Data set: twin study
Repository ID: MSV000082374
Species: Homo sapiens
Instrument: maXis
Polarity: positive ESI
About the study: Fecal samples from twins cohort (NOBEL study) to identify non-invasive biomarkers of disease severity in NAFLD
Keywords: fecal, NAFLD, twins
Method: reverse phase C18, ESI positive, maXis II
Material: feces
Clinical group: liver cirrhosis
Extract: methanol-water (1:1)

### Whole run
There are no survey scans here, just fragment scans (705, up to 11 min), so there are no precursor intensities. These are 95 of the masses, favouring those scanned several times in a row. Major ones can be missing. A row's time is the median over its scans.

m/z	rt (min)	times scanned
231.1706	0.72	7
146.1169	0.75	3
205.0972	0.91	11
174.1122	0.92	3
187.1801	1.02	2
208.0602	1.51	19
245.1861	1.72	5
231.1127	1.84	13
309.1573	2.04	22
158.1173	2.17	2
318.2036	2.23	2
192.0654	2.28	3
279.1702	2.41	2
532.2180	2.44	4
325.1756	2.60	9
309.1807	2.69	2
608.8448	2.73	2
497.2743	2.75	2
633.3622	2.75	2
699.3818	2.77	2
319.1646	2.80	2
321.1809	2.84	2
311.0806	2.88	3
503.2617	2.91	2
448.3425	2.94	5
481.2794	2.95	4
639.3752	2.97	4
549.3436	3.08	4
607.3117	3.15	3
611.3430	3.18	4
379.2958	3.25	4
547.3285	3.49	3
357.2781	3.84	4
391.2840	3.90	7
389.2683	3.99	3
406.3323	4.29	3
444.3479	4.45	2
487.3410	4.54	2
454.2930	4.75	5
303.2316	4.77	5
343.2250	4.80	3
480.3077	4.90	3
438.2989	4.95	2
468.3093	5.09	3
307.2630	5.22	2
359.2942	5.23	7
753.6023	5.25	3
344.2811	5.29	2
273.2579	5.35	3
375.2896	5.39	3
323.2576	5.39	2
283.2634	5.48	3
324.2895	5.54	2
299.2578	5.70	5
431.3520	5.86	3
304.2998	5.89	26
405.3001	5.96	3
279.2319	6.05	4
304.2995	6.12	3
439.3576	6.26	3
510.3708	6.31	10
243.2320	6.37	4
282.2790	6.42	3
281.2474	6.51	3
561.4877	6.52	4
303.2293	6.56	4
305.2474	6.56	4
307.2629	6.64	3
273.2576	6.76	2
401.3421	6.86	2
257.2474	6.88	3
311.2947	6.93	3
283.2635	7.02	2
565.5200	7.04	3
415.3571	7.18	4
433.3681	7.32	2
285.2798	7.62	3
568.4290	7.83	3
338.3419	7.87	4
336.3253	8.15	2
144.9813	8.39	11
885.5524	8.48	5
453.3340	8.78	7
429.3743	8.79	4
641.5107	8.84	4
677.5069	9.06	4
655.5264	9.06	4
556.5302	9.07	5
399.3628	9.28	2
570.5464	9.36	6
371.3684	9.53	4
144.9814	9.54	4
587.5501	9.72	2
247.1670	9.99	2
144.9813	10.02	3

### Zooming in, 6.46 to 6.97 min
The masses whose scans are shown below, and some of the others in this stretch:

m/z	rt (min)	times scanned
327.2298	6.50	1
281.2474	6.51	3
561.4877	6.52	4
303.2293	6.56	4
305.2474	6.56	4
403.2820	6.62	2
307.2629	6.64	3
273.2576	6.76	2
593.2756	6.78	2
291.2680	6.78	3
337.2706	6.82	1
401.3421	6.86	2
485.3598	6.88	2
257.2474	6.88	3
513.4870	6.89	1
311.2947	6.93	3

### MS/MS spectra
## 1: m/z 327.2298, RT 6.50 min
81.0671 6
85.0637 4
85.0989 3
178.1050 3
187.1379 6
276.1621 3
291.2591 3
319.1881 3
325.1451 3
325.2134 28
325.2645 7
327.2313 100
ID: Formula candidates: C22H31O2+ 0.15.

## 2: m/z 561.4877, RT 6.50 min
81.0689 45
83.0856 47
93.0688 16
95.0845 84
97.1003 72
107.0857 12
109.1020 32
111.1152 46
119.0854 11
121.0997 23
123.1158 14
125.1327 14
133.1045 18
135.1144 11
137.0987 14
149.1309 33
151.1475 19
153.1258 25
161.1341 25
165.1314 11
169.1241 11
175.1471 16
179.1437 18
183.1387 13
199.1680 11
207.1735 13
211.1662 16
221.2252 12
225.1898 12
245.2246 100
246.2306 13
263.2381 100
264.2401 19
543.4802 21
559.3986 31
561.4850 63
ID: Composition C36H65O4+; not identified further. (p = 1.00). Likely class: Fatty Acyls.
Annotated peaks: 81.0689 = C6H9+; 83.0856 = C6H11+; 93.0688 = C7H9+; 95.0845 = C7H11+; 97.1003 = C7H13+; 107.0857 = C8H11+; 119.0854 = C9H11+; 121.0997 = C9H13+; 123.1158 = C9H15+; 125.1327 = C9H17+; 151.1475 = C11H19+; 153.1258 = C10H17O+; 175.1471 = C13H19+; 199.1680 = C12H23O2+; 207.1735 = C14H23O+; 221.2252 = C16H29+; 245.2246 = C18H29+; 561.4850 = C36H65O4+ precursor

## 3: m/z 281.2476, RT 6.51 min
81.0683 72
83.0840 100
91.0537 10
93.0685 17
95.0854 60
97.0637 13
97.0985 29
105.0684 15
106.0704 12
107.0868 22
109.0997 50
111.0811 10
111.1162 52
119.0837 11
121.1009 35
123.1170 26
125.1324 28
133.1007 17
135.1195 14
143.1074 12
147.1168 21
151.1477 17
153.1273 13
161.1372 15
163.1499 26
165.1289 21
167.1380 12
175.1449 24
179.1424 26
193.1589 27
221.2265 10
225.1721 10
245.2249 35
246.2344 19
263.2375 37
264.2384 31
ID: Composition C18H33O2+; not identified further.

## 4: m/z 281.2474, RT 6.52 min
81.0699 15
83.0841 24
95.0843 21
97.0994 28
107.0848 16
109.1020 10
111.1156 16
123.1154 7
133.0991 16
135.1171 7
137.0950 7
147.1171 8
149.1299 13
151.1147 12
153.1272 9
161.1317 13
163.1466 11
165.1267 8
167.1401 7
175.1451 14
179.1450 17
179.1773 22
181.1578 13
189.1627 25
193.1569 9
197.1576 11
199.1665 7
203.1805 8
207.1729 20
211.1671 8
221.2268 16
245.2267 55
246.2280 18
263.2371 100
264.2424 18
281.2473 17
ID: Composition C18H33O2+; not identified further. This scan alone may not settle the call. (p = 0.97).
Annotated peaks: 81.0699 = C6H9+; 95.0843 = C7H11+; 107.0848 = C8H11+; 111.1156 = C8H15+; 123.1154 = C9H15+; 135.1171 = C10H15+; 137.0950 = C9H13O+; 147.1171 = C11H15+; 153.1272 = C10H17O+; 163.1466 = C12H19+; 165.1267 = C11H17O+; 181.1578 = C12H21O+; 193.1569 = C13H21O+; 207.1729 = C14H23O+; 221.2268 = C16H29+; 245.2267 = C18H29+; 263.2371 = C18H31O+; 281.2473 = C18H33O2+ precursor

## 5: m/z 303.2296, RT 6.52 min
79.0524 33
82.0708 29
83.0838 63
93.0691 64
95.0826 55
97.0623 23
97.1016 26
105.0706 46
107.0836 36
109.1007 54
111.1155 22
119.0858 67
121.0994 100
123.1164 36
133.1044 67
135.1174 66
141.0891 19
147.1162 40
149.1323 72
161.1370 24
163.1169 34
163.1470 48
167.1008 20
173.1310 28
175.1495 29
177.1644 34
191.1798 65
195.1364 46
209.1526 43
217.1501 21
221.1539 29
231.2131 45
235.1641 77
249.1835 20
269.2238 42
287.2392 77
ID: Composition C18H32NaO2+; not identified further. Another ion of the same compound would help confirm this.

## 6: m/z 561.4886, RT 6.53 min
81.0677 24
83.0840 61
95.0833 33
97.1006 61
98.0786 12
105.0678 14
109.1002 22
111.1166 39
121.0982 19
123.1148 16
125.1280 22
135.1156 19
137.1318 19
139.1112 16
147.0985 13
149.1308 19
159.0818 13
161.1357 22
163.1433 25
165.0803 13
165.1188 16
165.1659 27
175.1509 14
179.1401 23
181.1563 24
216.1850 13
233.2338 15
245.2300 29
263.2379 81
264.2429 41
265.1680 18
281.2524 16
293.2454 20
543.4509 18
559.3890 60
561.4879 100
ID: Composition C36H65O4+; not identified further. Much of the strong signal is not assigned to this ion.

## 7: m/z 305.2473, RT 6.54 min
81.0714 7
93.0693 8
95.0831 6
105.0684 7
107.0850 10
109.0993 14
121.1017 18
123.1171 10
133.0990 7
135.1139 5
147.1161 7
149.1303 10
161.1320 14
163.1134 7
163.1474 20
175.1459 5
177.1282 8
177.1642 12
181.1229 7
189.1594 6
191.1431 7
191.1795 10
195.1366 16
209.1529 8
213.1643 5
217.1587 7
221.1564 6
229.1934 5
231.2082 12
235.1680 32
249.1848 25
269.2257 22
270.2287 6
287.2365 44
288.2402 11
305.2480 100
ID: Ion C20H33O2+, likely [M+H]+ of C20H32O2; structure open. (p = 0.84).
Annotated peaks: 93.0693 = C7H9+; 107.0850 = C8H11+; 121.1017 = C9H13+; 123.1171 = C9H15+; 147.1161 = C11H15+; 161.1320 = C12H17+; 163.1474 = C12H19+; 177.1642 = C13H21+; 191.1431 = C13H19O+; 191.1795 = C14H23+; 195.1366 = C12H19O2+; 209.1529 = C13H21O2+; 217.1587 = C15H21O+; 229.1934 = C17H25+; 235.1680 = C15H23O2+; 249.1848 = C16H25O2+; 269.2257 = C20H29+; 287.2365 = C20H31O+; 305.2480 = C20H33O2+ precursor

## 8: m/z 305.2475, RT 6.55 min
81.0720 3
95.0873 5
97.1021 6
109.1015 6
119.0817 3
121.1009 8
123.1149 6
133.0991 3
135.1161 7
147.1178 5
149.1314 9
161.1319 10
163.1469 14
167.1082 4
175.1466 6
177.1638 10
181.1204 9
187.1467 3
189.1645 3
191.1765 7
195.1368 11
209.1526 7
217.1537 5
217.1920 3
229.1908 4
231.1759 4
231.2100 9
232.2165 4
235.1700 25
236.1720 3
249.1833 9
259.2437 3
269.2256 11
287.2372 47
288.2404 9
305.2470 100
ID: Ion C20H33O2+, likely [M+H]+ of C20H32O2; structure open. (p = 0.84).
Ranked candidates for C20H32O2 [M+H]+: CC=C1CCCC2(C)C1CCC2C(C)CC1CC(C)C(=O)O1 (0.05); C=C1CCCC2(C)C1CCC2C(C)CCC1CC(C)C(=O)O1 (0.05); other (0.90)
Annotated peaks: 109.1015 = C8H13+; 121.1009 = C9H13+; 135.1161 = C10H15+; 149.1314 = C11H17+; 161.1319 = C12H17+; 163.1469 = C12H19+; 175.1466 = C13H19+; 177.1638 = C13H21+; 187.1467 = C14H19+; 195.1368 = C12H19O2+; 209.1526 = C13H21O2+; 231.2100 = C17H27+; 249.1833 = C16H25O2+; 269.2256 = C20H29+; 287.2372 = C20H31O+; 305.2470 = C20H33O2+ precursor

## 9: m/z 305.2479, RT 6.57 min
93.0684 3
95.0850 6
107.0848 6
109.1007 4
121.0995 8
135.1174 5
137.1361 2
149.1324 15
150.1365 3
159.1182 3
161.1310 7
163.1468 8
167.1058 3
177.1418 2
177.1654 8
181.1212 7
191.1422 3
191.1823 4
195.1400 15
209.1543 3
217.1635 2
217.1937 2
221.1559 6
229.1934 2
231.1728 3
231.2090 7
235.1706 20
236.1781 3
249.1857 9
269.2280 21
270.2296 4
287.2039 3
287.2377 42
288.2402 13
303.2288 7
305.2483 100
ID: Composition C20H33O2+; not identified further. This scan alone may not settle the call.

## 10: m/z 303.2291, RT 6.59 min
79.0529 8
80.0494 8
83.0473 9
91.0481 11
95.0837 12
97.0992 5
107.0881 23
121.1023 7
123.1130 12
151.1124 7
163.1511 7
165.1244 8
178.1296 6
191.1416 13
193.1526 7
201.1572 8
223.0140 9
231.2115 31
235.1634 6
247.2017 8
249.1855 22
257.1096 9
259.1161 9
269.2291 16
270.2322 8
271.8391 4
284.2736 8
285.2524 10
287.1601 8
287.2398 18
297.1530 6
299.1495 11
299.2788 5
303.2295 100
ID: Ion formula probably C18H32NaO2+. This scan alone may not settle the call.

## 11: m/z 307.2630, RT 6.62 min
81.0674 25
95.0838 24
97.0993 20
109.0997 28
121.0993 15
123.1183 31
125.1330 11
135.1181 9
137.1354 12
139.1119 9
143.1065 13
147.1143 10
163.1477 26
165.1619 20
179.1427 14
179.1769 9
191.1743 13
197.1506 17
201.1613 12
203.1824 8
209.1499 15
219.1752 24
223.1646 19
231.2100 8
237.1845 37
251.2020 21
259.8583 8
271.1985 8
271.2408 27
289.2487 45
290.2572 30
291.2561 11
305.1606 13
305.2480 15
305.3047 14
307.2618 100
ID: Composition C20H35O2+; not identified further. This scan alone may not settle the call.

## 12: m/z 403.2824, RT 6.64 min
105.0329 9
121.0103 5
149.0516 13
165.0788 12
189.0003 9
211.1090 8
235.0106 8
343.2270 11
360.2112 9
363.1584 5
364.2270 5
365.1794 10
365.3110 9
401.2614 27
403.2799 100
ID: Ion formula probably C23H40NaO4+. This scan alone may not settle the call.

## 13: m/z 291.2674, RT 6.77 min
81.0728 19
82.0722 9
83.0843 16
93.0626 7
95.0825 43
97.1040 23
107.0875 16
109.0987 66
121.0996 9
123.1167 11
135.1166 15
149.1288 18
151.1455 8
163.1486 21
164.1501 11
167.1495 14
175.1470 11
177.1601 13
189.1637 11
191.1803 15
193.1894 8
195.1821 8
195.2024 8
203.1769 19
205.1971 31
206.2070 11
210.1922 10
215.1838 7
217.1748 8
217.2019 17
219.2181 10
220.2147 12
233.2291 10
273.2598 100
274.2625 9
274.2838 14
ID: Composition C20H35O+; not identified further. Much of the strong signal is not assigned to this ion.

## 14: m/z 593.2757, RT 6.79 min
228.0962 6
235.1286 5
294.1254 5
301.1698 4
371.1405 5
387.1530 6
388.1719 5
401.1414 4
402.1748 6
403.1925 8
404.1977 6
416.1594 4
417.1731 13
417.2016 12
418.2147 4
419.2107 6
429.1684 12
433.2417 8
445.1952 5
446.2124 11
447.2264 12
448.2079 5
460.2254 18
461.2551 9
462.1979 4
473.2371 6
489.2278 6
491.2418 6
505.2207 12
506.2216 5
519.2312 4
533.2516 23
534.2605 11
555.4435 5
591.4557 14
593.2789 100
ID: Mass differences fit C2H4O2 to 533.2516.

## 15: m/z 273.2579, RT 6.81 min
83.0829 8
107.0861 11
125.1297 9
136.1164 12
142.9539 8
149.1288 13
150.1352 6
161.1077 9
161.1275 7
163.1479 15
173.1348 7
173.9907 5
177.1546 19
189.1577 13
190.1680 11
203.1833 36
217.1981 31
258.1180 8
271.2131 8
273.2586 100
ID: Ion formula probably C20H33+. Much of the strong signal is not assigned to this ion.

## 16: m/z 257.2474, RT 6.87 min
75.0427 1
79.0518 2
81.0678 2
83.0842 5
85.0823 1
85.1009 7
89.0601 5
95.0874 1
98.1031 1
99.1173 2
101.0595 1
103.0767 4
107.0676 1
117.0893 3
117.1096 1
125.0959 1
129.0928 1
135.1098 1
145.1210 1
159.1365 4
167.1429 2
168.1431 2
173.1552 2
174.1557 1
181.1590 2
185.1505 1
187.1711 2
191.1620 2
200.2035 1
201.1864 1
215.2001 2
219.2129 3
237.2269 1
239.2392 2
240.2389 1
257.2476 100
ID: Composition C16H33O2+; not identified further.

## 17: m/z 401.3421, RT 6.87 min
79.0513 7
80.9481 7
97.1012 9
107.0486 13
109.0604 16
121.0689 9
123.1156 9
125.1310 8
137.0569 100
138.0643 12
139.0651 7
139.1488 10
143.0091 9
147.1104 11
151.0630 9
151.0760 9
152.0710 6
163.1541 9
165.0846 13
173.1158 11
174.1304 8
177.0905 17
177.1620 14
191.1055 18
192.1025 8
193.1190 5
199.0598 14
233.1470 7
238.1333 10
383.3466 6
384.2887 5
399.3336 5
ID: Composition C27H45O2+; not identified further. This scan alone may not settle the call. Much of the strong signal is not assigned to this ion.

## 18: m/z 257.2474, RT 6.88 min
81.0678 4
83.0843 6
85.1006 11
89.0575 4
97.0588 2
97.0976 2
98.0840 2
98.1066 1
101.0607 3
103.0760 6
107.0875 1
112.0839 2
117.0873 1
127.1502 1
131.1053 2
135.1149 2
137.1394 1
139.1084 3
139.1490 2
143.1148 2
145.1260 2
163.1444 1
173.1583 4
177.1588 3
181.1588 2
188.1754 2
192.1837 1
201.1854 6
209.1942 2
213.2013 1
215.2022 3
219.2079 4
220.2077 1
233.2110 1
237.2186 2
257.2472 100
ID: Composition C16H33O2+; not identified further.

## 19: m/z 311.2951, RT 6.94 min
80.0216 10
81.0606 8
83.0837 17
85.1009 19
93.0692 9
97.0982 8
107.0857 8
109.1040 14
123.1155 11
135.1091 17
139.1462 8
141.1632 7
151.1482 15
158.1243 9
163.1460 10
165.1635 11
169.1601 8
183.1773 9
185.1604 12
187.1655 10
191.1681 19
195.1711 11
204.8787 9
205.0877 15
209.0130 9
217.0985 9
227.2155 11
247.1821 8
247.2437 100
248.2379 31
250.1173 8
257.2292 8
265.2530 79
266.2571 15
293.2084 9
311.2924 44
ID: Composition C20H39O2+; not identified further.

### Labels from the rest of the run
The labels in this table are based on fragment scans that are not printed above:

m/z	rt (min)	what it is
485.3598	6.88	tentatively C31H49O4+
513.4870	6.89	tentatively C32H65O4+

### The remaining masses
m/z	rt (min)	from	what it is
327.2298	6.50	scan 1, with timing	probably [M+Na]+ of the molecule that gives 305.2474 (C20H32O2)
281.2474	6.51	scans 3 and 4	probably C18H33O2+
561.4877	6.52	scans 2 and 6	C36H65O4+
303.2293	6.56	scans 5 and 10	probably C18H32NaO2+
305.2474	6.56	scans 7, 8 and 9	probably C20H32O2 [M+H]+
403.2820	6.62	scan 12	tentatively C23H40NaO4+
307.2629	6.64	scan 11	probably C20H35O2+
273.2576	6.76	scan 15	tentatively C20H33+ (the spectrum may be mixed)
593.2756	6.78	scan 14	unknown
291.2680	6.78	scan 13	probably C20H35O+ (the spectrum may be mixed)
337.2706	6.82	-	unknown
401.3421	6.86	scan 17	probably C27H45O2+ (the spectrum may be mixed)
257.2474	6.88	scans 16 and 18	probably C16H33O2+
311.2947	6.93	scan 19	probably C20H39O2+

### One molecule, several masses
- At 6.56 min, 2 masses probably come from one molecule, C20H32O2: 305.2474 [M+H]+ and 327.2298 [M+Na]+.